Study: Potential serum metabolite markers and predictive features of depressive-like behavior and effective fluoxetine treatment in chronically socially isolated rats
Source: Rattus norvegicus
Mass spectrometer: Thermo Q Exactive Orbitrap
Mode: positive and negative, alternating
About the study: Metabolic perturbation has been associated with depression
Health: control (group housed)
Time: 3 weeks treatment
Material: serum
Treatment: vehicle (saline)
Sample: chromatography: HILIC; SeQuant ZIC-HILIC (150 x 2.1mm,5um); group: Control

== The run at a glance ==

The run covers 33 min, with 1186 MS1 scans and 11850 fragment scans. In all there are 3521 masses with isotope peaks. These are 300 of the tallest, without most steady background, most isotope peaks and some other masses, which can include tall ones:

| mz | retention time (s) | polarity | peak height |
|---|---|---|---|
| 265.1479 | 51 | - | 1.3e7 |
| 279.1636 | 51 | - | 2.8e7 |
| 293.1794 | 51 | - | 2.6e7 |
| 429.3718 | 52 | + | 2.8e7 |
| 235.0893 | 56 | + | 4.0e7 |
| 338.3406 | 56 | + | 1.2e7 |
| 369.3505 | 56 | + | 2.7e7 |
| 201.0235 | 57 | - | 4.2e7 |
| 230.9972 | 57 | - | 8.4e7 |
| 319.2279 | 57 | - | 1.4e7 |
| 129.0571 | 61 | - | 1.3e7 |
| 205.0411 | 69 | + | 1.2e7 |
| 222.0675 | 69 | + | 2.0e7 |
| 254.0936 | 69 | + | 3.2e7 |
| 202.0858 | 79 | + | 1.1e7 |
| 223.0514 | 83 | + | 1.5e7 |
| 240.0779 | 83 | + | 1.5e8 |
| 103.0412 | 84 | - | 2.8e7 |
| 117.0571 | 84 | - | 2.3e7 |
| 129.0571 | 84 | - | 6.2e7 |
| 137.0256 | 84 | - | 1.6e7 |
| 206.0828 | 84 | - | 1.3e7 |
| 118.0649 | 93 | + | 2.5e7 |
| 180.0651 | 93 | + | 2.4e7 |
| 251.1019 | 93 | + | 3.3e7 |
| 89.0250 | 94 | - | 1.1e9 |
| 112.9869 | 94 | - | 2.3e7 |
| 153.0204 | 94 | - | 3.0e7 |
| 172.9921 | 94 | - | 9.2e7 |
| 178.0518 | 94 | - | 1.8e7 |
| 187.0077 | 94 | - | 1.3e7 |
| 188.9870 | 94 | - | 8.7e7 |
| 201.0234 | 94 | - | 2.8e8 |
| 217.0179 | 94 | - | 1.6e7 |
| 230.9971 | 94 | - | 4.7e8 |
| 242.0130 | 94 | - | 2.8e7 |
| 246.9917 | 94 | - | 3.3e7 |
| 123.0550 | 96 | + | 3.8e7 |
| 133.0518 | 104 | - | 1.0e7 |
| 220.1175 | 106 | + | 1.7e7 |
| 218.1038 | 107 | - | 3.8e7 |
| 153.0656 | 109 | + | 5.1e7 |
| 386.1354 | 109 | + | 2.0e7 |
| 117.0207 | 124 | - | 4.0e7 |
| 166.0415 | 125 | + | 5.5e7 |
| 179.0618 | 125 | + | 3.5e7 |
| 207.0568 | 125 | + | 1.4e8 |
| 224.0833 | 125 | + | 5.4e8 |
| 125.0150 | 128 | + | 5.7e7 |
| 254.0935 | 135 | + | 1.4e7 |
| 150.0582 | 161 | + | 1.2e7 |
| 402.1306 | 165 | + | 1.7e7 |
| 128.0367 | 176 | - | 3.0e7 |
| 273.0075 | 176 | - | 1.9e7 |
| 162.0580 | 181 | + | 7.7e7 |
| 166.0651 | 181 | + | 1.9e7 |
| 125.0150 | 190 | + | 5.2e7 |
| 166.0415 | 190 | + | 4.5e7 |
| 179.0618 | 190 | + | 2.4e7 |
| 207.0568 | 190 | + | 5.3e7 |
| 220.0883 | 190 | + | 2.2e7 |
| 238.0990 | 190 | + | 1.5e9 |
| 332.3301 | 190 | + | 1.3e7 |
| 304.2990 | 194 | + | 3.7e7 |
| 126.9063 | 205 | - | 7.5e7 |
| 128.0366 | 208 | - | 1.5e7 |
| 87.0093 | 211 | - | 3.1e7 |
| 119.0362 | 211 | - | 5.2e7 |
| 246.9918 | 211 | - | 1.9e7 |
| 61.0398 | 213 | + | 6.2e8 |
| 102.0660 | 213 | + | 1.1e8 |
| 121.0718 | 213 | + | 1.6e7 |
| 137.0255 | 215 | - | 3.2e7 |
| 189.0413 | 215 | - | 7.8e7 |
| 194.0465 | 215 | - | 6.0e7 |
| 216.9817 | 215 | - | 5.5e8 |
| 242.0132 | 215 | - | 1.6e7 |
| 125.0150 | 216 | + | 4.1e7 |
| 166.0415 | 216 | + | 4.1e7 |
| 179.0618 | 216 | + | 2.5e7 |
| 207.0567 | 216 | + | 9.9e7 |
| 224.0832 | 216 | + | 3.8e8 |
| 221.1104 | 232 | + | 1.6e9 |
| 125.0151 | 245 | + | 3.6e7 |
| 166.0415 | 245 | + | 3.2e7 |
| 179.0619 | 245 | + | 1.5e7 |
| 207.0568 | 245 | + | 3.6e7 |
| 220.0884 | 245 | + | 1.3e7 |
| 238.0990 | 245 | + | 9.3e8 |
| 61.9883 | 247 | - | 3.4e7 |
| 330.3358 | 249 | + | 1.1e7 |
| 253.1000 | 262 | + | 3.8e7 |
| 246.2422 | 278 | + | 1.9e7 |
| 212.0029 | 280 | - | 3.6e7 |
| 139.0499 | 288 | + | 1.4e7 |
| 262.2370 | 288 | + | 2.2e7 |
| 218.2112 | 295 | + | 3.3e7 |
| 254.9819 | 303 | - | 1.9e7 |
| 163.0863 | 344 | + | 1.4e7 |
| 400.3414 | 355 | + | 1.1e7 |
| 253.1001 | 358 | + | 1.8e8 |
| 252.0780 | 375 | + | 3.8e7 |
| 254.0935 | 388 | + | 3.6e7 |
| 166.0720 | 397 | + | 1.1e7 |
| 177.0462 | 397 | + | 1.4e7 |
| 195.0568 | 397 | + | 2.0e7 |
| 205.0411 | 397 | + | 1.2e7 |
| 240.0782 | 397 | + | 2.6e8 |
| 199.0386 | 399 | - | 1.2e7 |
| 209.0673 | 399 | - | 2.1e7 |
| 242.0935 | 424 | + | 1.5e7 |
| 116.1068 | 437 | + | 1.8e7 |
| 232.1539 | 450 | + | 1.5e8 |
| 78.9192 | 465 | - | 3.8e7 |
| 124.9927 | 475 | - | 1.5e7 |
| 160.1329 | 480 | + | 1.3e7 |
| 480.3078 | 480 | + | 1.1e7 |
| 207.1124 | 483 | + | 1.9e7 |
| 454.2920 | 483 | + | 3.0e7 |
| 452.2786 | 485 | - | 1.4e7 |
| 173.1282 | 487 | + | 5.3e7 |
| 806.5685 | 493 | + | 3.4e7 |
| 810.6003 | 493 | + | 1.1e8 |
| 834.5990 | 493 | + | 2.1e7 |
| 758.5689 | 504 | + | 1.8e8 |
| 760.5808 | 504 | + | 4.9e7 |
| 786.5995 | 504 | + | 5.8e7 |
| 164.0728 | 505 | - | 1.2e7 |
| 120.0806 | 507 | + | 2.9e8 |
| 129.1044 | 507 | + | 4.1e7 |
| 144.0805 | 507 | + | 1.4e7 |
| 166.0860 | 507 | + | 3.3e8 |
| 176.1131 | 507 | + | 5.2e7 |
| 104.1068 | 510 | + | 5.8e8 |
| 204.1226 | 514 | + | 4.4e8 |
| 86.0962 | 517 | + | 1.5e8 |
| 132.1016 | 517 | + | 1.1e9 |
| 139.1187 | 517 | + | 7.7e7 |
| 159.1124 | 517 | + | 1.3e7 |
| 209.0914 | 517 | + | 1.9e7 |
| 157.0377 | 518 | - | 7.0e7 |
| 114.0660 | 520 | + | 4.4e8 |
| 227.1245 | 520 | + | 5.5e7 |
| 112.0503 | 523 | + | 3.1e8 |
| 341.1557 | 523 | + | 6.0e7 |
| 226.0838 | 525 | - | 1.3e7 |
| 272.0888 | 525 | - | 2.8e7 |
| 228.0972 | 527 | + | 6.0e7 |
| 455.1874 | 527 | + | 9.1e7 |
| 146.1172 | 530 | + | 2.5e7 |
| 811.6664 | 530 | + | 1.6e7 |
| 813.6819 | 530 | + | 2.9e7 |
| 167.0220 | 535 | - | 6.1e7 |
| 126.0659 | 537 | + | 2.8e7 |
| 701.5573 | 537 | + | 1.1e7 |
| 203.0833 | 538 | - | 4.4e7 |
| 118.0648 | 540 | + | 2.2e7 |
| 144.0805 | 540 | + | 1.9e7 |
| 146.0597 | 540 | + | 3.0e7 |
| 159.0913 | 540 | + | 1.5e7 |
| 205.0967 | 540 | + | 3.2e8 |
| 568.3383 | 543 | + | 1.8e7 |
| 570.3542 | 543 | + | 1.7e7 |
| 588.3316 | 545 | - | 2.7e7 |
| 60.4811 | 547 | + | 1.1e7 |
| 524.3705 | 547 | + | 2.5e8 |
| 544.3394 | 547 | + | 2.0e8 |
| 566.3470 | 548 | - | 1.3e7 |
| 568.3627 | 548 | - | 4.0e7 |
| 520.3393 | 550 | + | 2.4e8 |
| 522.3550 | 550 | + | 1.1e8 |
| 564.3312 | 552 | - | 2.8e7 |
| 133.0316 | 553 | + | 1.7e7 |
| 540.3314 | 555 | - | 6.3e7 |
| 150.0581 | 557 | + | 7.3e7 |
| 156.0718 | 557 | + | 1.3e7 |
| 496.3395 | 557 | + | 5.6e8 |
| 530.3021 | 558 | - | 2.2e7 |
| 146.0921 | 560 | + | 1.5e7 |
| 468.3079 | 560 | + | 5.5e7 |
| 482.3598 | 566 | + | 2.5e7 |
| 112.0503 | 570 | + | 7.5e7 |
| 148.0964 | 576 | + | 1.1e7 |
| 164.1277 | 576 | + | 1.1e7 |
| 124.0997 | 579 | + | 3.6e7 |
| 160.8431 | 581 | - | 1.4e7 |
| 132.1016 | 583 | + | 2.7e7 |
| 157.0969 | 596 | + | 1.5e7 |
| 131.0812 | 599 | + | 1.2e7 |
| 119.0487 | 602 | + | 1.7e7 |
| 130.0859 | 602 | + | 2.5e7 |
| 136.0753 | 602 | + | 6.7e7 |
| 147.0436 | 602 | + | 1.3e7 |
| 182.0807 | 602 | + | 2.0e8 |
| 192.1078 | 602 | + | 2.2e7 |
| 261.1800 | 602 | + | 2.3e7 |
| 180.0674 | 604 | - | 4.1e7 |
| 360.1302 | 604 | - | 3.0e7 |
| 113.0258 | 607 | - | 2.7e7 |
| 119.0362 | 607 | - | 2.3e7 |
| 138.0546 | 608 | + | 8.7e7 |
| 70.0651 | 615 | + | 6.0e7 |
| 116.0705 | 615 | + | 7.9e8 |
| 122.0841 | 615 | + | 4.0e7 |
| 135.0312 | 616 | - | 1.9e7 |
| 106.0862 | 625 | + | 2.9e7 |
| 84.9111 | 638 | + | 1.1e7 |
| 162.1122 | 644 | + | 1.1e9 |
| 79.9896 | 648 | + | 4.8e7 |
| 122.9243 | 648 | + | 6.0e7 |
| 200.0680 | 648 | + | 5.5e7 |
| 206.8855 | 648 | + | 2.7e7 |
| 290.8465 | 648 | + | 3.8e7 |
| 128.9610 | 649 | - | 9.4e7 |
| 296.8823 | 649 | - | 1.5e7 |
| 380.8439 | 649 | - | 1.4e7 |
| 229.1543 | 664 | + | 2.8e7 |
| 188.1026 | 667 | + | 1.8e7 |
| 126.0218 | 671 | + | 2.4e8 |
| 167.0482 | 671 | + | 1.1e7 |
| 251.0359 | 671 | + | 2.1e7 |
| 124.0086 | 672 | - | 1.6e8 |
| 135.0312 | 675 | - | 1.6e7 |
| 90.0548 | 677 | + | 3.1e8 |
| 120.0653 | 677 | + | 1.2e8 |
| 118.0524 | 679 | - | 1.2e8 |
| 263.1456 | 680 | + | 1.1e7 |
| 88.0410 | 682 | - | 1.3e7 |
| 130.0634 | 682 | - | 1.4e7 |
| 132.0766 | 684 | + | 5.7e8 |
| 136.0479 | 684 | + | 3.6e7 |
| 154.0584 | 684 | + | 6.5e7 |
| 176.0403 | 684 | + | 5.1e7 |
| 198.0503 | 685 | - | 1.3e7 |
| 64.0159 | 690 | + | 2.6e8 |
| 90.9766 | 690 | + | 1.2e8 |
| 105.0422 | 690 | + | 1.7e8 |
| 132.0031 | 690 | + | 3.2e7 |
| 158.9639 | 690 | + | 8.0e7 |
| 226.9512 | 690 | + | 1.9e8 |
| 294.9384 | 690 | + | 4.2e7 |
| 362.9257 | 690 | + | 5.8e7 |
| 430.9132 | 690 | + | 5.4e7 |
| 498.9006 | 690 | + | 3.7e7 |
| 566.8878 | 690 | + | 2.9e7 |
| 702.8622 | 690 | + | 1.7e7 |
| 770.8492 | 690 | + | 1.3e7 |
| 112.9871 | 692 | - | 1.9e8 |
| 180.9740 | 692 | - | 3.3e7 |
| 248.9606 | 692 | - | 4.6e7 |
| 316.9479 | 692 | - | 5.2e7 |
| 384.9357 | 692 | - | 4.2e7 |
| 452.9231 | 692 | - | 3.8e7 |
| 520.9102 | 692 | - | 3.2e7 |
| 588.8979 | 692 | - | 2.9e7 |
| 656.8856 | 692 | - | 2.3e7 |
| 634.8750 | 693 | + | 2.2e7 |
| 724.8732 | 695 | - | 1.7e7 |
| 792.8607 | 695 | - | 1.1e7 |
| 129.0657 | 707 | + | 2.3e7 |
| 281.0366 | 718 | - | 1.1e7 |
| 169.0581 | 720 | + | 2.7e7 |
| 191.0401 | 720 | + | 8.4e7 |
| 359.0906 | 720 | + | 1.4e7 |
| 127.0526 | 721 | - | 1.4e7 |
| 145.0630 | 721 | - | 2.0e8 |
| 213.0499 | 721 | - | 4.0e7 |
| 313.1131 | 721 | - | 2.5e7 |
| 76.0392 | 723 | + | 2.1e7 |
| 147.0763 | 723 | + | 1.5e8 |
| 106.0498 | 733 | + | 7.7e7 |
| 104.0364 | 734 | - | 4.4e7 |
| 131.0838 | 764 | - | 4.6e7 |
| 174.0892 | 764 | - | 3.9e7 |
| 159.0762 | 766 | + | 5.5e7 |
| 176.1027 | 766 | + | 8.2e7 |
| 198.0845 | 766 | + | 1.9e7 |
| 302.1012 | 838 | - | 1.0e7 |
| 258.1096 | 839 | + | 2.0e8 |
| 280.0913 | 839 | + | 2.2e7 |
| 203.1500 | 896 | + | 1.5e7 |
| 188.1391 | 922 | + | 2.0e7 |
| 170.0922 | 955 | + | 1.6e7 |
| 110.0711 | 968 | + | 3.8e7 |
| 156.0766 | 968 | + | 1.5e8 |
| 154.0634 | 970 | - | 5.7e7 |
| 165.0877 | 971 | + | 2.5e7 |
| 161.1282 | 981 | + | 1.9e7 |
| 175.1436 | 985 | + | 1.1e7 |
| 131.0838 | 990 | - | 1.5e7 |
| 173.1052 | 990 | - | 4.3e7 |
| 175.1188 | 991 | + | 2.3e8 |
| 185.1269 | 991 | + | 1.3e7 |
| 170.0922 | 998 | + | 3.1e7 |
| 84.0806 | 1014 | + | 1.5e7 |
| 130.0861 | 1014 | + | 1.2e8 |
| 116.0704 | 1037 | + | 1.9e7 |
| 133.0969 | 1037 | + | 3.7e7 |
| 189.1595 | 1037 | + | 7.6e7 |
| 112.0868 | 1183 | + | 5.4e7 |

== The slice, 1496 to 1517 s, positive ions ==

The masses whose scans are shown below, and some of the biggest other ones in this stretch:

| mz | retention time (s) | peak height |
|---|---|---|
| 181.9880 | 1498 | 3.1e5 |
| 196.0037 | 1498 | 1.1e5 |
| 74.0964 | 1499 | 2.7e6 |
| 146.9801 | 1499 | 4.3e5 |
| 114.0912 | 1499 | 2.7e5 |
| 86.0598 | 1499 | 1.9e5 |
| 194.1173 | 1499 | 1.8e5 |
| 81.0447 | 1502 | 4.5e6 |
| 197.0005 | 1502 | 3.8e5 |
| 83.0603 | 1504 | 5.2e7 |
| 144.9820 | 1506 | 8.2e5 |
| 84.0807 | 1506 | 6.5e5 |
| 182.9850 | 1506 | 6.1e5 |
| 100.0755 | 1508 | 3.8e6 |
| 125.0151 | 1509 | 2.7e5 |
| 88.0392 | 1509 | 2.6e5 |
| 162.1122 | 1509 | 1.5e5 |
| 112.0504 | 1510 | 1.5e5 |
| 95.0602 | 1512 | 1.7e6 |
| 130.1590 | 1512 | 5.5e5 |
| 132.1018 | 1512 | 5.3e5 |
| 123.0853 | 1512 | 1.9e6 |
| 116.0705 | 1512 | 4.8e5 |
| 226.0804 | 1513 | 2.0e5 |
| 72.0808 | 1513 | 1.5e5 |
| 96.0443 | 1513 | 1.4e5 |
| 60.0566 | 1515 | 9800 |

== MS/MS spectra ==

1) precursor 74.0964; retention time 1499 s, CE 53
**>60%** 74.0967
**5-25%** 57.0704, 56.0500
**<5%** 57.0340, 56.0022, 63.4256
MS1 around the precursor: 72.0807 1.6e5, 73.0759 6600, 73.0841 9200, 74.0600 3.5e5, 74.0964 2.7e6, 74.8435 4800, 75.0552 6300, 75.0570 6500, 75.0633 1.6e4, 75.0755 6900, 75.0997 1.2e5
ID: The ion is C4H12N+. Confidence 1.00. Class: Organonitrogen compounds.
Fragment ions: m/z 74.0967 C4H12N+ precursor; m/z 57.0704 C4H9+ (NH3 lost)

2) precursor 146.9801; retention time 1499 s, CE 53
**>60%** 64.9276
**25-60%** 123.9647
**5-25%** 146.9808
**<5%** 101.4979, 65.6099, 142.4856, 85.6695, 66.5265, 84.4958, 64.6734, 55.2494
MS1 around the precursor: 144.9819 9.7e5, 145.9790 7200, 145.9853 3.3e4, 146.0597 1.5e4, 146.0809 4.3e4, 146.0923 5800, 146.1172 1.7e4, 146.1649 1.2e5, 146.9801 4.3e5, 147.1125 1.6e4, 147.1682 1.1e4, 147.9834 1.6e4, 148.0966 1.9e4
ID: Reads as inorganic or metal-containing ion. Confidence 0.80.

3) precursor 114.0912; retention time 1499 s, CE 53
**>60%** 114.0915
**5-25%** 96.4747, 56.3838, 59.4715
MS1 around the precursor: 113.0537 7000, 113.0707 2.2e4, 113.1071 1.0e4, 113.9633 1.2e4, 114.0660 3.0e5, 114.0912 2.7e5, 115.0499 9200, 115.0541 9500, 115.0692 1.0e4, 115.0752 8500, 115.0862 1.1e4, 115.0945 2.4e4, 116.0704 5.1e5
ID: The ion is C6H12NO+. This scan alone may not settle the call. The spectrum may be mixed.

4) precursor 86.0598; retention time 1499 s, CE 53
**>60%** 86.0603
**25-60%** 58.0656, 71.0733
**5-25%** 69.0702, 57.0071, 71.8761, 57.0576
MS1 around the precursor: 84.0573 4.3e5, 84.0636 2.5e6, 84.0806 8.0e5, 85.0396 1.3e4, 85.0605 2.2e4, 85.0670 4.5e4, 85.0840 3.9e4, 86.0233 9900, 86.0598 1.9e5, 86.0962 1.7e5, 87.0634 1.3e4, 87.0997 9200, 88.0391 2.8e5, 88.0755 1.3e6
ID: Ion C4H8NO+, likely [M+H]+ of C4H7NO; structure open.

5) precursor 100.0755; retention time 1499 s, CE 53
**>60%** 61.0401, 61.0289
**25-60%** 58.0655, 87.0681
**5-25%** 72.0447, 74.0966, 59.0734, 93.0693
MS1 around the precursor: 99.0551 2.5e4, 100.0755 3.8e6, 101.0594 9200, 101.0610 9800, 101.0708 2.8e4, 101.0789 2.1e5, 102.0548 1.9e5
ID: The ion is C5H10NO+. Some main peaks are unassigned, so the spectrum may be mixed.

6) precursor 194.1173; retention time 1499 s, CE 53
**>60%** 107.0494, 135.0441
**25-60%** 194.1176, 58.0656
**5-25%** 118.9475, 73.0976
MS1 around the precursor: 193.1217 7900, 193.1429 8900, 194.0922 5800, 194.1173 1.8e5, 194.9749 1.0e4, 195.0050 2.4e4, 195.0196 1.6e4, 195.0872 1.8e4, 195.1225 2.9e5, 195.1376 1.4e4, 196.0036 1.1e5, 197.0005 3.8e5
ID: Mass differences fit C3H9N to 135.0441.

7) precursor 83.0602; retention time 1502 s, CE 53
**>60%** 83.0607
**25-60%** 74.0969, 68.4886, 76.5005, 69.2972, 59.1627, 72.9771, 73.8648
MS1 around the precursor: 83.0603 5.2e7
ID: The ion is C4H7N2+. This scan alone may not settle the call. Some main peaks are unassigned, so the spectrum may be mixed.

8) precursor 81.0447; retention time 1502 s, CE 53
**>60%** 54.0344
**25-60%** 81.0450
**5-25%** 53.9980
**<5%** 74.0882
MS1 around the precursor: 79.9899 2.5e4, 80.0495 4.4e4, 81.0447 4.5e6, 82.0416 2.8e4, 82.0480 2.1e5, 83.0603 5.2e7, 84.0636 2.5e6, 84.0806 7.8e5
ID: Ion C4H5N2+, likely [M+H]+ of C4H4N2; structure open. Confidence 0.77.
Fragment ions: m/z 81.0450 C4H5N2+ precursor; m/z 54.0344 C3H4N+ (HCN lost)

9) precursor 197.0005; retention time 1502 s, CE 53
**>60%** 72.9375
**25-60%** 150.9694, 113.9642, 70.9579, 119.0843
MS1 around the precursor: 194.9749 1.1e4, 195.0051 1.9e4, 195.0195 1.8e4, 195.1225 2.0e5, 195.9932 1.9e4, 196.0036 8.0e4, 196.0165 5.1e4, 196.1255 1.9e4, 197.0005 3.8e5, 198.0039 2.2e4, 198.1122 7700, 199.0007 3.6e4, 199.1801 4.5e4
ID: Reads as inorganic or metal-containing ion. Confidence 0.65.

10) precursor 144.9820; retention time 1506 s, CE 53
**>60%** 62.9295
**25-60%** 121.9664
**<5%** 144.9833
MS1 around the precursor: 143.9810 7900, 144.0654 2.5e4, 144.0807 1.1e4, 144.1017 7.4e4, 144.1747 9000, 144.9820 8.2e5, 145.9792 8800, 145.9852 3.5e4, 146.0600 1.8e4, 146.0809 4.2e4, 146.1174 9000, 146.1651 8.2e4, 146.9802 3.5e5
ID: Reads as inorganic or metal-containing ion. Confidence 0.80.

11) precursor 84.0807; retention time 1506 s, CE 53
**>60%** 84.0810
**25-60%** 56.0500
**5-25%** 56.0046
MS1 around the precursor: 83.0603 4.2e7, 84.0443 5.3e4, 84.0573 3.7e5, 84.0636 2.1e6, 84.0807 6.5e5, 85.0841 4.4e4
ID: The ion is C5H10N+. This scan alone may not settle the call. Confidence 0.98. The spectrum may be mixed.
Possible structures for C5H11NO [M+H-H2O]+ (probability): N-Butylformamide, CCCCNC=O 16%; Diethylformamide, CCN(C=O)CC 3%; none of these 81%
Fragment ions: m/z 84.0810 C5H10N+ precursor; m/z 56.0500 C3H6N+ (C2H4 lost)

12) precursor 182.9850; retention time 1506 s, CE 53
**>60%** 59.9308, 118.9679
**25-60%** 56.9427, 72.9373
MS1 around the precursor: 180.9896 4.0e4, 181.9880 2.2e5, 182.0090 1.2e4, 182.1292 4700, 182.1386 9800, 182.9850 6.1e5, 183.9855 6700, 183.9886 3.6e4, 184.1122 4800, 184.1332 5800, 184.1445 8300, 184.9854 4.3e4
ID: Reads as inorganic or metal-containing ion. Confidence 0.80.

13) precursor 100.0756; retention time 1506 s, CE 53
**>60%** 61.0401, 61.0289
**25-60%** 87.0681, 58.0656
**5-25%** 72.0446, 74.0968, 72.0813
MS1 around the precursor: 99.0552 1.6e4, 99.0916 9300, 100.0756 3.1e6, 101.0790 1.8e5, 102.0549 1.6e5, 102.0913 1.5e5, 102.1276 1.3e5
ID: The ion is C5H10NO+. Some main peaks are unassigned, so the spectrum may be mixed.

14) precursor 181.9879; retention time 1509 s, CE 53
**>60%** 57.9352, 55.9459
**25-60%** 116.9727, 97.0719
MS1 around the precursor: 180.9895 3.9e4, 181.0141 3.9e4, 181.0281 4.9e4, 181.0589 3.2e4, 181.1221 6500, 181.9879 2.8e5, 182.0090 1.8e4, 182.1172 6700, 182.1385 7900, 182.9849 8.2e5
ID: Reads as inorganic or metal-containing ion. This scan alone may not settle the call. Confidence 0.78.

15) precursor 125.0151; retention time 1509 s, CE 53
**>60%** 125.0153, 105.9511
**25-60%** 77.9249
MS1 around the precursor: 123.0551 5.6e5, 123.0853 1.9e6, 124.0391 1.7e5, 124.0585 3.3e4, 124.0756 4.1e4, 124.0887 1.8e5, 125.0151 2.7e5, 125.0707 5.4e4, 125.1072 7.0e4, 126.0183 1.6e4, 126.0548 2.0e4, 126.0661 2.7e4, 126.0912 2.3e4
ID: Best ion formula, uncertain: C7H6Cl+. This scan alone may not settle the call.

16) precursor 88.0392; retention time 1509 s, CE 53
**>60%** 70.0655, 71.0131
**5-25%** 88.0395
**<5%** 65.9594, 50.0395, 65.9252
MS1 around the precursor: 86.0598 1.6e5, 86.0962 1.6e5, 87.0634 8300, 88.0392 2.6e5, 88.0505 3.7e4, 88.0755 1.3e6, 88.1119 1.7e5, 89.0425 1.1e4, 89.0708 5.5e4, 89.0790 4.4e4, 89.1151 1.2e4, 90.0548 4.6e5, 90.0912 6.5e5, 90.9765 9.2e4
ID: The ion is C3H6NO2+. The spectrum may be mixed.

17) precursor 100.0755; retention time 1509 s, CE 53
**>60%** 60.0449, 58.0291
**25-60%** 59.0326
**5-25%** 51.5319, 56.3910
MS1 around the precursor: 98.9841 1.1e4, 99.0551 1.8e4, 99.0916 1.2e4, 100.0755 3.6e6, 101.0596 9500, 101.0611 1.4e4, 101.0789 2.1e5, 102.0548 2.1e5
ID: The ion is C5H10NO+. Confidence 1.00.
Fragment ions: m/z 60.0449 C2H6NO+ (C3H4 lost); m/z 58.0291 C2H4NO+ (C3H6 lost)

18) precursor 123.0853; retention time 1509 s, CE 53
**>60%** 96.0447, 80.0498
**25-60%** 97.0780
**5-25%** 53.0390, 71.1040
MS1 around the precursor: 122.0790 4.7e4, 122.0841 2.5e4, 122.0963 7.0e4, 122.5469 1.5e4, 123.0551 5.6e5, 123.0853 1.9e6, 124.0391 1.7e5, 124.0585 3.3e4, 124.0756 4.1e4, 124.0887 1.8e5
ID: No confident match or formula.

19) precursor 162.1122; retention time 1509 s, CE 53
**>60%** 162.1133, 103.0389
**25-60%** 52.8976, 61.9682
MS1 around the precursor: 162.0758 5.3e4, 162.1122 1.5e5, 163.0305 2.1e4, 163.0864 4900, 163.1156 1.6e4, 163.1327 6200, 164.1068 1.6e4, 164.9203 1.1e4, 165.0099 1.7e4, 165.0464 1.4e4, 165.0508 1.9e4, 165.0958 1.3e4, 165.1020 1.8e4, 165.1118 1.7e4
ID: The ion is C7H16NO3+.

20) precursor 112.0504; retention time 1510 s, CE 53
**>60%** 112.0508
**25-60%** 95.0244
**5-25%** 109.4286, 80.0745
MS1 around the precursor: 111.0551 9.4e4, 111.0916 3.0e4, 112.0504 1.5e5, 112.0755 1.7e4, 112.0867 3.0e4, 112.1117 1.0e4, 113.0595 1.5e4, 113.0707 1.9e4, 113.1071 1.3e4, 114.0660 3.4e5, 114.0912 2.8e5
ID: Ion C4H6N3O+, likely [M+H]+ of C4H5N3O; structure open. This scan alone may not settle the call. Confidence 0.87.
Possible structures for C4H5N3O [M+H]+ (probability): Cytosine, N=c1ccnc(O)[nH]1 31%; Imexon, NC1=NC(=O)N2CC12 4%; none of these 65%
Fragment ions: m/z 112.0508 C4H6N3O+ precursor; m/z 95.0244 C4H3N2O+ (NH3 lost)

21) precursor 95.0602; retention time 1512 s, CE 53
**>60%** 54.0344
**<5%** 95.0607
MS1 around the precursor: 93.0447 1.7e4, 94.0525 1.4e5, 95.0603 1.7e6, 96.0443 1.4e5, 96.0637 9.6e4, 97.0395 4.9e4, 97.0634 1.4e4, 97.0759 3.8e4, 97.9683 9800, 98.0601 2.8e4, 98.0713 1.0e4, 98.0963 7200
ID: The ion is C5H7N2+. This scan alone may not settle the call. Confidence 0.98.
Fragment ions: m/z 95.0607 C5H7N2+ precursor; m/z 54.0344 C3H4N+ (C2H3N lost)

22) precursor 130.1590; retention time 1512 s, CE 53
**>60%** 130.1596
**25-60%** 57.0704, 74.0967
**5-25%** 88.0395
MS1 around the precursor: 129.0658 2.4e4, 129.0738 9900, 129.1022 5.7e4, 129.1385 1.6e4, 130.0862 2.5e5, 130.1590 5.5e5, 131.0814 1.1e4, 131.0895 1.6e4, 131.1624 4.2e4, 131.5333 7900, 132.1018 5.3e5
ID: The ion is C8H20N+. Confidence 1.00. Class: Organonitrogen compounds.
Fragment ions: m/z 130.1596 C8H20N+ precursor; m/z 74.0967 C4H12N+ (C4H8 lost); m/z 57.0704 C4H9+ (C4H11N lost)

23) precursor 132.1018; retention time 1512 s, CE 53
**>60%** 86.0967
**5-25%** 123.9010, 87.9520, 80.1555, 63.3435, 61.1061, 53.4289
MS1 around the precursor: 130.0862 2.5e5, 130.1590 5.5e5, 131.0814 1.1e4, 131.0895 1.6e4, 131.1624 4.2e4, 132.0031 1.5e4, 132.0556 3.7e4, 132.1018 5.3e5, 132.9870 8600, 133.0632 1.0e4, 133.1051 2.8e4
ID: Ion C6H14NO2+, likely [M+H]+ of C6H13NO2; structure open. Confidence 0.79. Class: Carboxylic acids and derivatives.
Possible structures for C6H13NO2 [M+H]+ (probability): Isoleucine, CCC(C)C(N)C(=O)O 27%; Leucine, CC(C)CC(N)C(=O)O 5%; none of these 68%
Fragment ions: m/z 86.0967 C5H12N+ (CH2O2 lost)

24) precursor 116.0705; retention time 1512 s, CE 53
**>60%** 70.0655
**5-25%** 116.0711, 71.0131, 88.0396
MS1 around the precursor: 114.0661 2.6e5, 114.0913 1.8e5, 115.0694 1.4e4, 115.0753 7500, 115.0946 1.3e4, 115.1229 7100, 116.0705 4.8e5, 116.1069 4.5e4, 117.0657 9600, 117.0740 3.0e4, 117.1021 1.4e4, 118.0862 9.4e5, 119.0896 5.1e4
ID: [M+H]+ of C5H9NO2; best candidate, uncertain: Proline, O=C(O)C1CCCN1. Confidence 0.59. Class: Carboxylic acids and derivatives.
Possible structures for C5H9NO2 [M+H]+ (probability): Proline, O=C(O)C1CCCN1 59%; none of these 41%
Fragment ions: m/z 116.0711 C5H10NO2+ precursor; m/z 88.0396 C3H6NO2+ (C2H4 lost); m/z 71.0131 C3H3O2+ (C2H7N lost); m/z 70.0655 C4H8N+ (CH2O2 lost)

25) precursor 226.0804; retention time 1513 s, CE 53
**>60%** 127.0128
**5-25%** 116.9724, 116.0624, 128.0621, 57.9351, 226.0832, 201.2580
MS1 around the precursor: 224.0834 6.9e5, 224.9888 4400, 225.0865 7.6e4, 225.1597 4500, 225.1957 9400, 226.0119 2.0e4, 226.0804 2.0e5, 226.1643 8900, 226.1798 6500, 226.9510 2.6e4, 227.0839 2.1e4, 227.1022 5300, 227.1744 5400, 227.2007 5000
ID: The ion is C12H15ClNO+. What was isolated is the M+2 isotope of that ion.

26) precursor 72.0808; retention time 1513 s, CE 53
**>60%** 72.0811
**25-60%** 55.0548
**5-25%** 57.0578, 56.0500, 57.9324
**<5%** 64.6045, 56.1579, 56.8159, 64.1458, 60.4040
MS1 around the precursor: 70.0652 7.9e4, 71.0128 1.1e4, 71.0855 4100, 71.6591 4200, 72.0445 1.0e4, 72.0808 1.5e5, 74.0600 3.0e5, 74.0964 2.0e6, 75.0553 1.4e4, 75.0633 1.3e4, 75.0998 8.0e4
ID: Ion C4H10N+, likely [M+H]+ of C4H9N; structure open. Confidence 0.84.
Fragment ions: m/z 72.0811 C4H10N+ precursor; m/z 56.0500 C3H6N+ (CH4 lost); m/z 55.0548 C4H7+ (NH3 lost)

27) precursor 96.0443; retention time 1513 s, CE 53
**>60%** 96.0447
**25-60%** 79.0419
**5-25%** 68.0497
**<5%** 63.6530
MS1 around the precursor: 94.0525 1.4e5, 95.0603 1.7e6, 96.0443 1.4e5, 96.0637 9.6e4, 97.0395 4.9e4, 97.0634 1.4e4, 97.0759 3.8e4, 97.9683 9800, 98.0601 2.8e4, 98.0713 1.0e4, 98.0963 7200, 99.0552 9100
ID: The ion is C5H6NO+. May be an in-source fragment. Confidence 1.00.
Fragment ions: m/z 96.0447 C5H6NO+ precursor; m/z 79.0419 C5H5N+•; m/z 68.0497 C4H6N+ (CO lost)

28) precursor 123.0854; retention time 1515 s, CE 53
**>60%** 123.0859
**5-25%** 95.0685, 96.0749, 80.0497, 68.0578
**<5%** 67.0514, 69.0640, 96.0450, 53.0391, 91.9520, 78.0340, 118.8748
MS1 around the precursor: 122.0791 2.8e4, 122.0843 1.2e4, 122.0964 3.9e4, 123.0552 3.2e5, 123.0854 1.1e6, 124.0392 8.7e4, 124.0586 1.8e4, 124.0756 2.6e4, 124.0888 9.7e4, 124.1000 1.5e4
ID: Mass differences fit HCN to 96.0749.

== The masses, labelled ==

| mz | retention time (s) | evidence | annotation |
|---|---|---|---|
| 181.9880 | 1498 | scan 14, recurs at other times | probably an inorganic or metal-containing ion (perhaps background, or a peak's tail) |
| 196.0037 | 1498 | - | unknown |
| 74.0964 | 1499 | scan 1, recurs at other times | C4H12N+ (perhaps background, or a peak's tail) |
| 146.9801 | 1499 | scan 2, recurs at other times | probably an inorganic or metal-containing ion (perhaps background, or a peak's tail) |
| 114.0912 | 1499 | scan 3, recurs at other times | probably C6H12NO+ (the spectrum may be mixed) (perhaps background, or a peak's tail) |
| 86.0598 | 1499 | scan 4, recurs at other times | probably C4H7NO [M+H]+ (perhaps background, or a peak's tail) |
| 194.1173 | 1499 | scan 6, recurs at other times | unknown (perhaps background, or a peak's tail) |
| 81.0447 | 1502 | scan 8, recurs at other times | probably C4H4N2 [M+H]+ (perhaps background, or a peak's tail) |
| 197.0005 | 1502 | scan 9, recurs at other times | probably an inorganic or metal-containing ion (perhaps background, or a peak's tail) |
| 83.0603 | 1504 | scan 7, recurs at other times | probably C4H7N2+ (the spectrum may be mixed) (perhaps background, or a peak's tail) |
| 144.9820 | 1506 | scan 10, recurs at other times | probably an inorganic or metal-containing ion (perhaps background, or a peak's tail) |
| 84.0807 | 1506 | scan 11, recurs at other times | probably C5H10N+ (the spectrum may be mixed) (perhaps background, or a peak's tail) |
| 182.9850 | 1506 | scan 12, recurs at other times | probably an inorganic or metal-containing ion (perhaps background, or a peak's tail) |
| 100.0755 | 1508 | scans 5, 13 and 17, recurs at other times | probably C5H10NO+ (the spectrum may be mixed) (perhaps background, or a peak's tail) |
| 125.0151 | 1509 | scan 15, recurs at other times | tentatively C7H6Cl+ (perhaps background, or a peak's tail) |
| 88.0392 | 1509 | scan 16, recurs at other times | probably C3H6NO2+ (the spectrum may be mixed) (perhaps background, or a peak's tail) |
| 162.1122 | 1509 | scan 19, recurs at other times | probably C7H16NO3+ (perhaps background, or a peak's tail) |
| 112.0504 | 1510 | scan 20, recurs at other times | probably C4H5N3O [M+H]+ (perhaps background, or a peak's tail) |
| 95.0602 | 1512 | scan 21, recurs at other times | probably C5H7N2+ (perhaps background, or a peak's tail) |
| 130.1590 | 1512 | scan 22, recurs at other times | C8H20N+ (perhaps background, or a peak's tail) |
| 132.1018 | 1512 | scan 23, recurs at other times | probably C6H13NO2 [M+H]+ (perhaps background, or a peak's tail) |
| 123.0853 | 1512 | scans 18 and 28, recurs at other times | unknown (perhaps background, or a peak's tail) |
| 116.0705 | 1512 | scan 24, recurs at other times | tentatively Proline, C5H9NO2 [M+H]+ (perhaps background, or a peak's tail) |
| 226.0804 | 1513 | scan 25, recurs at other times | perhaps an isotope peak of C12H15ClNO+ (perhaps background, or a peak's tail) |
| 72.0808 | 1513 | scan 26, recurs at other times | probably C4H9N [M+H]+ (perhaps background, or a peak's tail) |
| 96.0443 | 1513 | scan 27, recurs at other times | C5H6NO+ (perhaps background, or a peak's tail) |
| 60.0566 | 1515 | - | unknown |